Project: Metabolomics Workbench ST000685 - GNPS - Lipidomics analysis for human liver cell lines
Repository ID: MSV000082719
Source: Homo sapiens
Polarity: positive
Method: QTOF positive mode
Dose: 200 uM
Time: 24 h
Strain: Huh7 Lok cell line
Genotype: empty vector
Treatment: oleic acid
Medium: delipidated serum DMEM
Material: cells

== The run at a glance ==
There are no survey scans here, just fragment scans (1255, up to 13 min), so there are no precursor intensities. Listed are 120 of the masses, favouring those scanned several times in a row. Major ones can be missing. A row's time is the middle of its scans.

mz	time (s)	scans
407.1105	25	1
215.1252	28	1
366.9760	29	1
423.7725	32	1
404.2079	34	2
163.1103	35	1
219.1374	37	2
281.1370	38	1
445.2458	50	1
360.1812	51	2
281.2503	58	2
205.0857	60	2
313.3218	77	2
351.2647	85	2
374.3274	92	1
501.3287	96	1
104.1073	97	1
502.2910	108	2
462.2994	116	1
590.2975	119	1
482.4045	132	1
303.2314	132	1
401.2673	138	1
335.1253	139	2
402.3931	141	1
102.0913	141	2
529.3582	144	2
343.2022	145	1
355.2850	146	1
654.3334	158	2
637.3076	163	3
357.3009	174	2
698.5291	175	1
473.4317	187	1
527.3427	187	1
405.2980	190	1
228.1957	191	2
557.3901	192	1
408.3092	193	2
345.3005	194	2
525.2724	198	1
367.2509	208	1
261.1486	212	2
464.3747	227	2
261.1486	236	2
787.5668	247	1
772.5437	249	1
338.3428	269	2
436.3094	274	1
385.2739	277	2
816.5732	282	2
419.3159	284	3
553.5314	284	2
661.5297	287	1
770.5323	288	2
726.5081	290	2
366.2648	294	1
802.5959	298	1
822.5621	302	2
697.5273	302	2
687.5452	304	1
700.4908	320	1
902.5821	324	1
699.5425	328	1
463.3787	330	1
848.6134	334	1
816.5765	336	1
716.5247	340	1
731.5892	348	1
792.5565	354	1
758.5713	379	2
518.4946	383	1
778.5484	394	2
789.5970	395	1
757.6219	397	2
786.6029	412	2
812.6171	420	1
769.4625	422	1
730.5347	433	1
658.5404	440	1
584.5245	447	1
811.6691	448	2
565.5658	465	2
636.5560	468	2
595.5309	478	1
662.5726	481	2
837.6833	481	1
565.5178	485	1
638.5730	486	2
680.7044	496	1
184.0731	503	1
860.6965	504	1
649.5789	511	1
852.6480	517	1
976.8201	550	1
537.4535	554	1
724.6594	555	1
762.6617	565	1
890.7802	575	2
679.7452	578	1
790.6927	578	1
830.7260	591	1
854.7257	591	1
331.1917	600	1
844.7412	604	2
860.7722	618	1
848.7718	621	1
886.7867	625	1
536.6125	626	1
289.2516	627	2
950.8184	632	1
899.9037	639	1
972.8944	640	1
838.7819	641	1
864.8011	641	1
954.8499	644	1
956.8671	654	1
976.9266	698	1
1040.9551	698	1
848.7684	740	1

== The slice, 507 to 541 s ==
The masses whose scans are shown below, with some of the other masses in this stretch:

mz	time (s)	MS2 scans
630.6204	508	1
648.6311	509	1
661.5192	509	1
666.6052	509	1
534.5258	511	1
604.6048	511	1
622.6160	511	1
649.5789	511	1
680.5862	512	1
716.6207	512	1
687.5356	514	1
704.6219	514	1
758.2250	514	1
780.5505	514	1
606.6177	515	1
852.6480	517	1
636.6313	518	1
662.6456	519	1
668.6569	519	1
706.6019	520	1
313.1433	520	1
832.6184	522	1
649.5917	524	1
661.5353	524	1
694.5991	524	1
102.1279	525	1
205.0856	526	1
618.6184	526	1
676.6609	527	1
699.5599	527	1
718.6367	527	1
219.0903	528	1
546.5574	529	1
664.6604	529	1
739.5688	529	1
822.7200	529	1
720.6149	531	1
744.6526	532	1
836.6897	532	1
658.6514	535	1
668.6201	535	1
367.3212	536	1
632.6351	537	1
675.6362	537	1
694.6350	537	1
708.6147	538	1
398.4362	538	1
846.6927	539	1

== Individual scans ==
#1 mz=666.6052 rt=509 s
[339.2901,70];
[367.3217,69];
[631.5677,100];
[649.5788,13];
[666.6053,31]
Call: diacylglycerol; DG 18:1_20:1; C41H76O5; [M+NH4]+.
Assigned peaks:
  339.2901 C21H39O3+
  367.3217 C23H43O3+
  631.5677 C41H75O4+ loss of H2O + NH3
  649.5788 C41H77O5+ loss of NH3
  666.6053 C41H80NO5+ precursor

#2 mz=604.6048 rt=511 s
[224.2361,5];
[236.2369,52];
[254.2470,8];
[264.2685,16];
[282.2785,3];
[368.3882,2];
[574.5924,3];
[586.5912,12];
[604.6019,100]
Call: Composition C40H78NO2+; not identified further. Confidence 0.99. Likely class: Sphingolipids.
Assigned peaks:
  224.2361 C15H30N+
  236.2369 C16H30N+
  254.2470 C16H32NO+
  264.2685 C18H34N+
  282.2785 C18H36NO+
  574.5924 C39H76NO+ loss of CH2O
  586.5912 C40H76NO+ loss of H2O
  604.6019 C40H78NO2+ precursor

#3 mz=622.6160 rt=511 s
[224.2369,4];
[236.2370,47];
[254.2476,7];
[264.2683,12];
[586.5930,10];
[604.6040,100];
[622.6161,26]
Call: A weak lead: Cer 40:1;O2, C40H79NO3, [M+H]+. Confidence 0.56.
Assigned peaks:
  224.2369 C15H30N+
  236.2370 C16H30N+
  254.2476 C16H32NO+
  264.2683 C18H34N+
  586.5930 C40H76NO+ loss of 2 H2O
  604.6040 C40H78NO2+ loss of H2O
  622.6161 C40H80NO3+ precursor

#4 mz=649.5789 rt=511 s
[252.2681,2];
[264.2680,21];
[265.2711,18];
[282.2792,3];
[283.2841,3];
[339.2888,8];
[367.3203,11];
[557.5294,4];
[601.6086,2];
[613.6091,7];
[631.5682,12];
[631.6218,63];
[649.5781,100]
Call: Elutes with scan 1, and together they fit one molecule, C41H76O5, as [M+NH4]+ there and [M+H]+ here. The ion is then C41H77O5+.

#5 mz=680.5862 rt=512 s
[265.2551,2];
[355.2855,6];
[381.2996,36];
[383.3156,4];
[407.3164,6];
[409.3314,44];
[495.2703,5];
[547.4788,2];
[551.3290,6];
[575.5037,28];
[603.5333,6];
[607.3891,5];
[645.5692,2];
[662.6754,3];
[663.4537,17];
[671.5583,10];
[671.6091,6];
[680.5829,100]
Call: Likely formula C41H74O6 ([M+NH4]+, ion C41H78NO6+). Confidence 0.93. Likely class: Glycerolipids.
Assigned peaks:
  355.2855 C21H39O4+
  381.2996 C23H41O4+
  383.3156 C23H43O4+
  407.3164 C25H43O4+
  409.3314 C25H45O4+
  575.5037 C37H67O4+
  603.5333 C39H71O4+ loss of C2H7NO2
  680.5829 C41H78NO6+ precursor

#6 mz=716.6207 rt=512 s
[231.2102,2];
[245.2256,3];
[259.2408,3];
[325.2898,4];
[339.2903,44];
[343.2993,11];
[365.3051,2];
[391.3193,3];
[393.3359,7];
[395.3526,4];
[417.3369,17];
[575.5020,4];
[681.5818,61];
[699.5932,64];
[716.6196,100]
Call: The fragments point to diacylglycerol: DG 18:1_24:4, C45H78O5, [M+NH4]+.
Assigned peaks:
  245.2256 C18H29+
  259.2408 C19H31+
  325.2898 C24H37+
  339.2903 C21H39O3+
  343.2993 C24H39O+
  391.3193 C25H43O3+
  393.3359 C25H45O3+
  395.3526 C25H47O3+
  417.3369 C27H45O3+
  575.5020 C37H67O4+
  681.5818 C45H77O4+ loss of H2O + NH3
  699.5932 C45H79O5+ loss of NH3
  716.6196 C45H82NO5+ precursor

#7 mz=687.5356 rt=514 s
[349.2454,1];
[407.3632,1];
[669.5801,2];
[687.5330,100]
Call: Comes out with scan 1, and the two masses fit one molecule, C41H76O5, as [M+NH4]+ there and [M+K]+ here. That would make the ion C41H76KO5+.

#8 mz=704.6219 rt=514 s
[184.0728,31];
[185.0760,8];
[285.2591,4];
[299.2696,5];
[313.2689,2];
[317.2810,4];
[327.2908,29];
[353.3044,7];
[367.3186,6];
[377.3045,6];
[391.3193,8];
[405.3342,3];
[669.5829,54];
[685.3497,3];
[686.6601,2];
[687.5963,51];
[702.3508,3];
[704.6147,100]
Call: Neutral losses: NH3 to 687.5963, H2O + NH3 to 669.5829.

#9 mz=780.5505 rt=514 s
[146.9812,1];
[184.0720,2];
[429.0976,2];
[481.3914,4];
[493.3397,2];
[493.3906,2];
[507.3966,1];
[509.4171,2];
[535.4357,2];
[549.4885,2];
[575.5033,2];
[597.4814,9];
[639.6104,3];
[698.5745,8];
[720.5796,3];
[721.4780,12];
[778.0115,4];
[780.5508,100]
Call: Ion formula probably C44H79NO8P+. Confidence 0.76. Likely class: Glycerophospholipids.
Assigned peaks:
  184.0720 C5H15NO4P+
  507.3966 C31H56O3P+
  509.4171 C31H57O5+
  535.4357 C33H59O5+
  549.4885 C35H65O4+
  575.5033 C37H67O4+
  698.5745 C44H76NO5+ loss of H3O3P
  721.4780 C41H70O8P+ loss of C3H9N
  780.5508 C44H79NO8P+ precursor

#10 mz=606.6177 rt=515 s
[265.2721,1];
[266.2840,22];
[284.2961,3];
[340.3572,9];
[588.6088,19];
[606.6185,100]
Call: Composition C40H80NO2+; not identified further. Confidence 1.00. Likely class: Sphingolipids.
Assigned peaks:
  266.2840 C18H36N+
  284.2961 C18H38NO+
  340.3572 C22H46NO+
  588.6088 C40H78NO+ loss of H2O
  606.6185 C40H80NO2+ precursor

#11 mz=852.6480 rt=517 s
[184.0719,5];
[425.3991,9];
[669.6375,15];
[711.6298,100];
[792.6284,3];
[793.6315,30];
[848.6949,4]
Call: PE 44:4, C49H90NO8P, [M+H]+; phosphatidylethanolamine by its class-specific fragments.
Assigned peaks:
  425.3991 C27H53O3+
  669.6375 C42H85O5+
  711.6298 C47H83O4+
  793.6315 C47H88NO6P+•

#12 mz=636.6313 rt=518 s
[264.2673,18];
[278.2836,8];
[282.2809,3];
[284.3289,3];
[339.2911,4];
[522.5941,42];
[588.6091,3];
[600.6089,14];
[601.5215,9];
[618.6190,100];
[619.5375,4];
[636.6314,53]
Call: A weak lead: Cer 41:1;O2, C41H81NO3, [M+H]+. Confidence 0.52.
Assigned peaks:
  264.2673 C18H34N+
  278.2836 C19H36N+
  522.5941 C36H76N+
  600.6089 C41H78NO+ loss of 2 H2O
  618.6190 C41H80NO2+ loss of H2O
  636.6314 C41H82NO3+ precursor

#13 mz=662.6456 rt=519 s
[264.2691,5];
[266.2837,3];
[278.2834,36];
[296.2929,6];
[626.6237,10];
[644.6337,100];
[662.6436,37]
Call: A weak lead: Cer 43:2;O2, C43H83NO3, [M+H]+. Confidence 0.59.
Assigned peaks:
  264.2691 C18H34N+
  278.2834 C19H36N+
  296.2929 C19H38NO+
  626.6237 C43H80NO+ loss of 2 H2O
  644.6337 C43H82NO2+ loss of H2O
  662.6436 C43H84NO3+ precursor

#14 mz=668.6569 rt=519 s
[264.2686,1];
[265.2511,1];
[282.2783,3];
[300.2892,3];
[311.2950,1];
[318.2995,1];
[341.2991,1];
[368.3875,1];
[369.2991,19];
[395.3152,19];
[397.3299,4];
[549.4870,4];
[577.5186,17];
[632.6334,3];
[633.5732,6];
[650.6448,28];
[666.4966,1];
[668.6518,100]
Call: Likely formula C42H85NO4 ([M+H]+, ion C42H86NO4+).

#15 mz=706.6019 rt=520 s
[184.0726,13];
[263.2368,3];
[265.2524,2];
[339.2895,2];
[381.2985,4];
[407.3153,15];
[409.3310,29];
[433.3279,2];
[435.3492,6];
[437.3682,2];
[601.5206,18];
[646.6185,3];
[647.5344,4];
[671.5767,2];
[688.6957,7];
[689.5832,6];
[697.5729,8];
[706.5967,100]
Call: Precursor ion composition C43H80NO6+; no structure assigned.
Assigned peaks:
  263.2368 C18H31O+
  265.2524 C18H33O+
  339.2895 C21H39O3+
  381.2985 C23H41O4+
  407.3153 C25H43O4+
  409.3310 C25H45O4+
  433.3279 C27H45O4+
  435.3492 C27H47O4+
  706.5967 C43H80NO6+ precursor

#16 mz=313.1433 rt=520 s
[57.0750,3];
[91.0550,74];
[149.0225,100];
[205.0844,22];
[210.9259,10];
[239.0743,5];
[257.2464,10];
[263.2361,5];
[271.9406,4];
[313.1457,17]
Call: Likely Benzyl butyl phthalate, CCCCOC(=O)c1ccccc1C(=O)OCc1ccccc1 or a close isomer (C19H20O4, [M+H]+). Confidence 0.80. Likely class: Benzene and substituted derivatives.
Assigned peaks:
  91.0550 C7H7+
  149.0225 C8H5O3+
  205.0844 C12H13O3+
  313.1457 C19H21O4+ precursor
Chance of each structure for C19H20O4 [M+H]+:
  Benzyl butyl phthalate, CCCCOC(=O)c1ccccc1C(=O)OCc1ccccc1: 0.44
  other: 0.56

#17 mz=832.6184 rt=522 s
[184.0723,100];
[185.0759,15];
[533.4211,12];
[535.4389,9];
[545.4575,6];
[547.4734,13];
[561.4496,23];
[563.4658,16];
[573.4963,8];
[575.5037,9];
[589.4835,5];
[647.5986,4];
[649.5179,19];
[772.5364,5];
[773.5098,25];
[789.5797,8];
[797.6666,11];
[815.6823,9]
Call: The ion is best explained as C49H87NO7P+.
Assigned peaks:
  184.0723 C5H15NO4P+
  545.4575 C35H61O4+
  547.4734 C35H63O4+
  575.5037 C37H67O4+
  647.5986 C42H79O4+
  789.5797 C47H82O7P+ loss of C2H5N

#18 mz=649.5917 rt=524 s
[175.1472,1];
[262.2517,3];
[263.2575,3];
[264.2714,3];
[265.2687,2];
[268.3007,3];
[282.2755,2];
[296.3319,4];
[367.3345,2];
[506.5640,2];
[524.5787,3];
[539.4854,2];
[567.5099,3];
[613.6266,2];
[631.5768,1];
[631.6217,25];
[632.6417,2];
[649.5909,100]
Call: Ion formula probably C45H77O2+. A better scan would help confirm this.

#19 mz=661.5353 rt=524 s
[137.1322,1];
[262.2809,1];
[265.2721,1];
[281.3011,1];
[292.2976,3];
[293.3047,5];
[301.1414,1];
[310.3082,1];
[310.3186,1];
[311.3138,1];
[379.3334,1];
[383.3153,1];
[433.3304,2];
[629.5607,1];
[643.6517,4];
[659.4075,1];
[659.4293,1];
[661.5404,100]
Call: Ion formula probably C39H74NaO6+. This ion alone may not settle the call.

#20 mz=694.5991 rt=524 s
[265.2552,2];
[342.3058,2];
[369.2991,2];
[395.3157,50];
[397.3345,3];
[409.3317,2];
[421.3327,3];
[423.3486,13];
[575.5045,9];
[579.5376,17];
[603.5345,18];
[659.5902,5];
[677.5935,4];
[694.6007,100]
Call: Composition C42H80NO6+; not identified further. Confidence 0.97. Likely class: Glycerolipids.
Assigned peaks:
  369.2991 C22H41O4+
  395.3157 C24H43O4+
  409.3317 C25H45O4+
  421.3327 C26H45O4+
  423.3486 C26H47O4+
  575.5045 C37H67O4+
  603.5345 C39H71O4+ loss of C3H9NO2
  694.6007 C42H80NO6+ precursor

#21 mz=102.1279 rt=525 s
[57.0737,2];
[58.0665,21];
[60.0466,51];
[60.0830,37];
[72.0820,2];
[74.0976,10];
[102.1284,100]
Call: Ion formula probably C6H16N+.

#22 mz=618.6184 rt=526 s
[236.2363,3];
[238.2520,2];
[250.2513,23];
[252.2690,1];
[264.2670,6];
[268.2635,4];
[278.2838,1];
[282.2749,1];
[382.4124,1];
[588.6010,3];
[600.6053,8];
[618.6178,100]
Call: Composition C41H80NO2+; not identified further. Confidence 0.99. Likely class: Sphingolipids.
Assigned peaks:
  236.2363 C16H30N+
  238.2520 C16H32N+
  250.2513 C17H32N+
  264.2670 C18H34N+
  268.2635 C17H34NO+
  278.2838 C19H36N+
  600.6053 C41H78NO+ loss of H2O
  618.6178 C41H80NO2+ precursor

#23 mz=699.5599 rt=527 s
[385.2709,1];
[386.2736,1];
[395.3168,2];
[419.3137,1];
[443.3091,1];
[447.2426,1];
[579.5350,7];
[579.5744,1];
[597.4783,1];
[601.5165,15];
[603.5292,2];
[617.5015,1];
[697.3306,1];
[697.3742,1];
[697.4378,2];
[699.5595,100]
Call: Likely inorganic or metal-containing ion. Confidence 0.80.

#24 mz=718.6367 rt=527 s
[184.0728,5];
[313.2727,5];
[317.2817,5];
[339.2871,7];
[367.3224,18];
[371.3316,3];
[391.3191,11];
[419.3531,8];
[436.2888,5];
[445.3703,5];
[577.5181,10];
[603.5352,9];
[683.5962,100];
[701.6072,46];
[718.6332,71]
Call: Ion formula probably C45H84NO5+.
Assigned peaks:
  313.2727 C19H37O3+
  317.2817 C22H37O+
  339.2871 C21H39O3+
  391.3191 C25H43O3+
  419.3531 C27H47O3+
  577.5181 C37H69O4+
  603.5352 C39H71O4+
  683.5962 C45H79O4+ loss of H2O + NH3
  701.6072 C45H81O5+ loss of NH3
  718.6332 C45H84NO5+ precursor

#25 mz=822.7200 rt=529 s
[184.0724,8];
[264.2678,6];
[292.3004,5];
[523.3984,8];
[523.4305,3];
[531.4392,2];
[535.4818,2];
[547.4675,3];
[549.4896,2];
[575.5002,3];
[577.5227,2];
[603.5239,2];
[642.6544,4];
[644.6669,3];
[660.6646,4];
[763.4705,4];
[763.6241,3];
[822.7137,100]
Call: Neutral losses: C6H10O5 to 660.6646, C6H12O6 to 642.6544.

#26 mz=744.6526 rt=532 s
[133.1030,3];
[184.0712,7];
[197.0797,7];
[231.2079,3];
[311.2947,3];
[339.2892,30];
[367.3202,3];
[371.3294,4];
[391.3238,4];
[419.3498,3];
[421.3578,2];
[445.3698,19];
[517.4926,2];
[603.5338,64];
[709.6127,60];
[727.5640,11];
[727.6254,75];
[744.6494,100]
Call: [M+NH4]+ of DG 18:1_26:4, C47H82O5 (rule-based lipid annotation).
Assigned peaks:
  197.0797 C10H13O4+
  311.2947 C20H39O2+
  339.2892 C21H39O3+
  371.3294 C26H43O+
  419.3498 C27H47O3+
  445.3698 C29H49O3+
  603.5338 C39H71O4+
  709.6127 C47H81O4+ loss of H2O + NH3
  727.6254 C47H83O5+ loss of NH3
  744.6494 C47H86NO5+ precursor

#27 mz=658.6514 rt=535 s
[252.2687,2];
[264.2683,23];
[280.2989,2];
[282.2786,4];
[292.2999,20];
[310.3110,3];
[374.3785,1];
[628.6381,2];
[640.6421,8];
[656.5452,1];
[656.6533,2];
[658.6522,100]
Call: Cer 44:2;O2, C44H85NO3, [M+H-H2O]+; ceramide by its class-specific fragments.
Assigned peaks:
  252.2687 C17H34N+
  264.2683 C18H34N+
  280.2989 C19H38N+
  282.2786 C18H36NO+
  292.2999 C20H38N+
  310.3110 C20H40NO+
  374.3785 C26H48N+
  628.6381 C43H82NO+ loss of CH2O
  640.6421 C44H82NO+ loss of H2O
  658.6522 C44H84NO2+ precursor

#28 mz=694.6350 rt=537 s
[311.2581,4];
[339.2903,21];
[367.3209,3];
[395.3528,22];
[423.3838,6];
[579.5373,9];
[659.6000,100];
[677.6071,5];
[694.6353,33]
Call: Level 3: DG 18:1_22:1 | C43H80O5 | [M+NH4]+.
Assigned peaks:
  339.2903 C21H39O3+
  395.3528 C25H47O3+
  423.3838 C27H51O3+
  659.6000 C43H79O4+ loss of H2O + NH3
  677.6071 C43H81O5+ loss of NH3
  694.6353 C43H84NO5+ precursor

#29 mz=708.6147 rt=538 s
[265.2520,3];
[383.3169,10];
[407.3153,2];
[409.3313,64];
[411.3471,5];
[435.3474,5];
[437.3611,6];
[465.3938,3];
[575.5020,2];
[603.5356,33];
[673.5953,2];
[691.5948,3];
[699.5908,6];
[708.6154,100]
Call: [M+NH4]+ of TG 40:2, C43H78O6 (rule-based lipid annotation).
Assigned peaks:
  265.2520 C18H33O+
  383.3169 C23H43O4+
  409.3313 C25H45O4+
  411.3471 C25H47O4+
  435.3474 C27H47O4+
  437.3611 C27H49O4+
  465.3938 C29H53O4+
  603.5356 C39H71O4+
  708.6154 C43H82NO6+ precursor

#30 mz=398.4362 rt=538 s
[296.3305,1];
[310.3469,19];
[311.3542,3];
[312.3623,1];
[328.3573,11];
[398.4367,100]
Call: Composition C26H56NO+; not identified further. Confidence 0.99.
Assigned peaks:
  296.3305 C20H42N+
  310.3469 C21H44N+ loss of C5H12O
  312.3623 C21H46N+ loss of C5H10O
  328.3573 C21H46NO+ loss of C5H10
  398.4367 C26H56NO+ precursor

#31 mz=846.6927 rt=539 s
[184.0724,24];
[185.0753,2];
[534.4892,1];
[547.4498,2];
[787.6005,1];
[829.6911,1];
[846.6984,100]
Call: [M+H]+ of PC 40:0, C48H96NO8P (rule-based lipid annotation).
Assigned peaks:
  184.0724 C5H15NO4P+
  547.4498 C31H64O5P+
  846.6984 C48H97NO8P+ precursor

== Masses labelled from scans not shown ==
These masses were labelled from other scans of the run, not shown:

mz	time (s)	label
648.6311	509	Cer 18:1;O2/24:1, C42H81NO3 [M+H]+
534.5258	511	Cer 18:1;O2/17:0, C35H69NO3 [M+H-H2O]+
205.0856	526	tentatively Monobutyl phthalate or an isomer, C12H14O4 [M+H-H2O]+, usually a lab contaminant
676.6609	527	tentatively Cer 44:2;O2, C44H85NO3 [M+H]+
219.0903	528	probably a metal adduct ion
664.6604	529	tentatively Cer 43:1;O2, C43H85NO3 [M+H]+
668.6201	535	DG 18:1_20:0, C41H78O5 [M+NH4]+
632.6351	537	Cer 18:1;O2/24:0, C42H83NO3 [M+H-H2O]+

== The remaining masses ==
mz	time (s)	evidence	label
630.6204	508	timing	probably [M+H-H2O]+ of the molecule that gives 648.6311 (Cer 18:1;O2/24:1)
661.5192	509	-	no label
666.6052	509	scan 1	DG 18:1_20:1, C41H76O5 [M+NH4]+
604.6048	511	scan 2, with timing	probably [M+H-H2O]+ of the molecule that gives 622.6160 (tentatively Cer 40:1;O2)
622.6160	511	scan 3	tentatively Cer 40:1;O2, C40H79NO3 [M+H]+
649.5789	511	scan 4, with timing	probably [M+H]+ of the molecule that gives 666.6052 (DG 18:1_20:1)
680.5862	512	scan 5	probably C41H74O6 [M+NH4]+
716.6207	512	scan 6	DG 18:1_24:4, C45H78O5 [M+NH4]+
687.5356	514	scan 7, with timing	probably [M+K]+ of the molecule that gives 666.6052 (DG 18:1_20:1)
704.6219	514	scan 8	no label
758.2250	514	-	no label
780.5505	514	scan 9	tentatively C44H79NO8P+
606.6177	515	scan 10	C40H80NO2+
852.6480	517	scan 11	PE 44:4, C49H90NO8P [M+H]+
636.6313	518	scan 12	tentatively Cer 41:1;O2, C41H81NO3 [M+H]+
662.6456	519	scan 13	tentatively Cer 43:2;O2, C43H83NO3 [M+H]+
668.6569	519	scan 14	probably C42H85NO4 [M+H]+
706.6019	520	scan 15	C43H80NO6+
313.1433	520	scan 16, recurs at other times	likely Benzyl butyl phthalate or an isomer, C19H20O4 [M+H]+, usually a lab contaminant (perhaps background, or a peak's tail)
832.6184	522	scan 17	C49H87NO7P+
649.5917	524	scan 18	tentatively C45H77O2+
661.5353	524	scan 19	tentatively C39H74NaO6+
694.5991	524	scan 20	C42H80NO6+
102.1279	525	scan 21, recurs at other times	tentatively C6H16N+ (perhaps background, or a peak's tail)
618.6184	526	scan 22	C41H80NO2+
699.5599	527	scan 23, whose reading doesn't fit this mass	no label
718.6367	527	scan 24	tentatively C45H84NO5+
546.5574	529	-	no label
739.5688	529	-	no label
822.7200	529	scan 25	no label
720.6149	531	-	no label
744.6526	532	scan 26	DG 18:1_26:4, C47H82O5 [M+NH4]+
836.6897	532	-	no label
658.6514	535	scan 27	Cer 44:2;O2, C44H85NO3 [M+H-H2O]+
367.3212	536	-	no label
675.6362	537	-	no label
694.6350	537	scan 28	DG 18:1_22:1, C43H80O5 [M+NH4]+
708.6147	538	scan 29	TG 40:2, C43H78O6 [M+NH4]+
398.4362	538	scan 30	C26H56NO+
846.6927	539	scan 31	PC 40:0, C48H96NO8P [M+H]+

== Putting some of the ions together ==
- At 509 s, 2 masses probably come from one molecule, Cer 18:1;O2/24:1 (C42H81NO3): 648.6311 [M+H]+ and 630.6204 [M+H-H2O]+.
- At 509 s, 3 masses probably come from one molecule, DG 18:1_20:1 (C41H76O5): 666.6052 [M+NH4]+, 649.5789 [M+H]+ and 687.5356 [M+K]+.
- At 511 s, 2 masses probably come from one molecule, tentatively Cer 40:1;O2 (C40H79NO3): 622.6160 [M+H]+ and 604.6048 [M+H-H2O]+.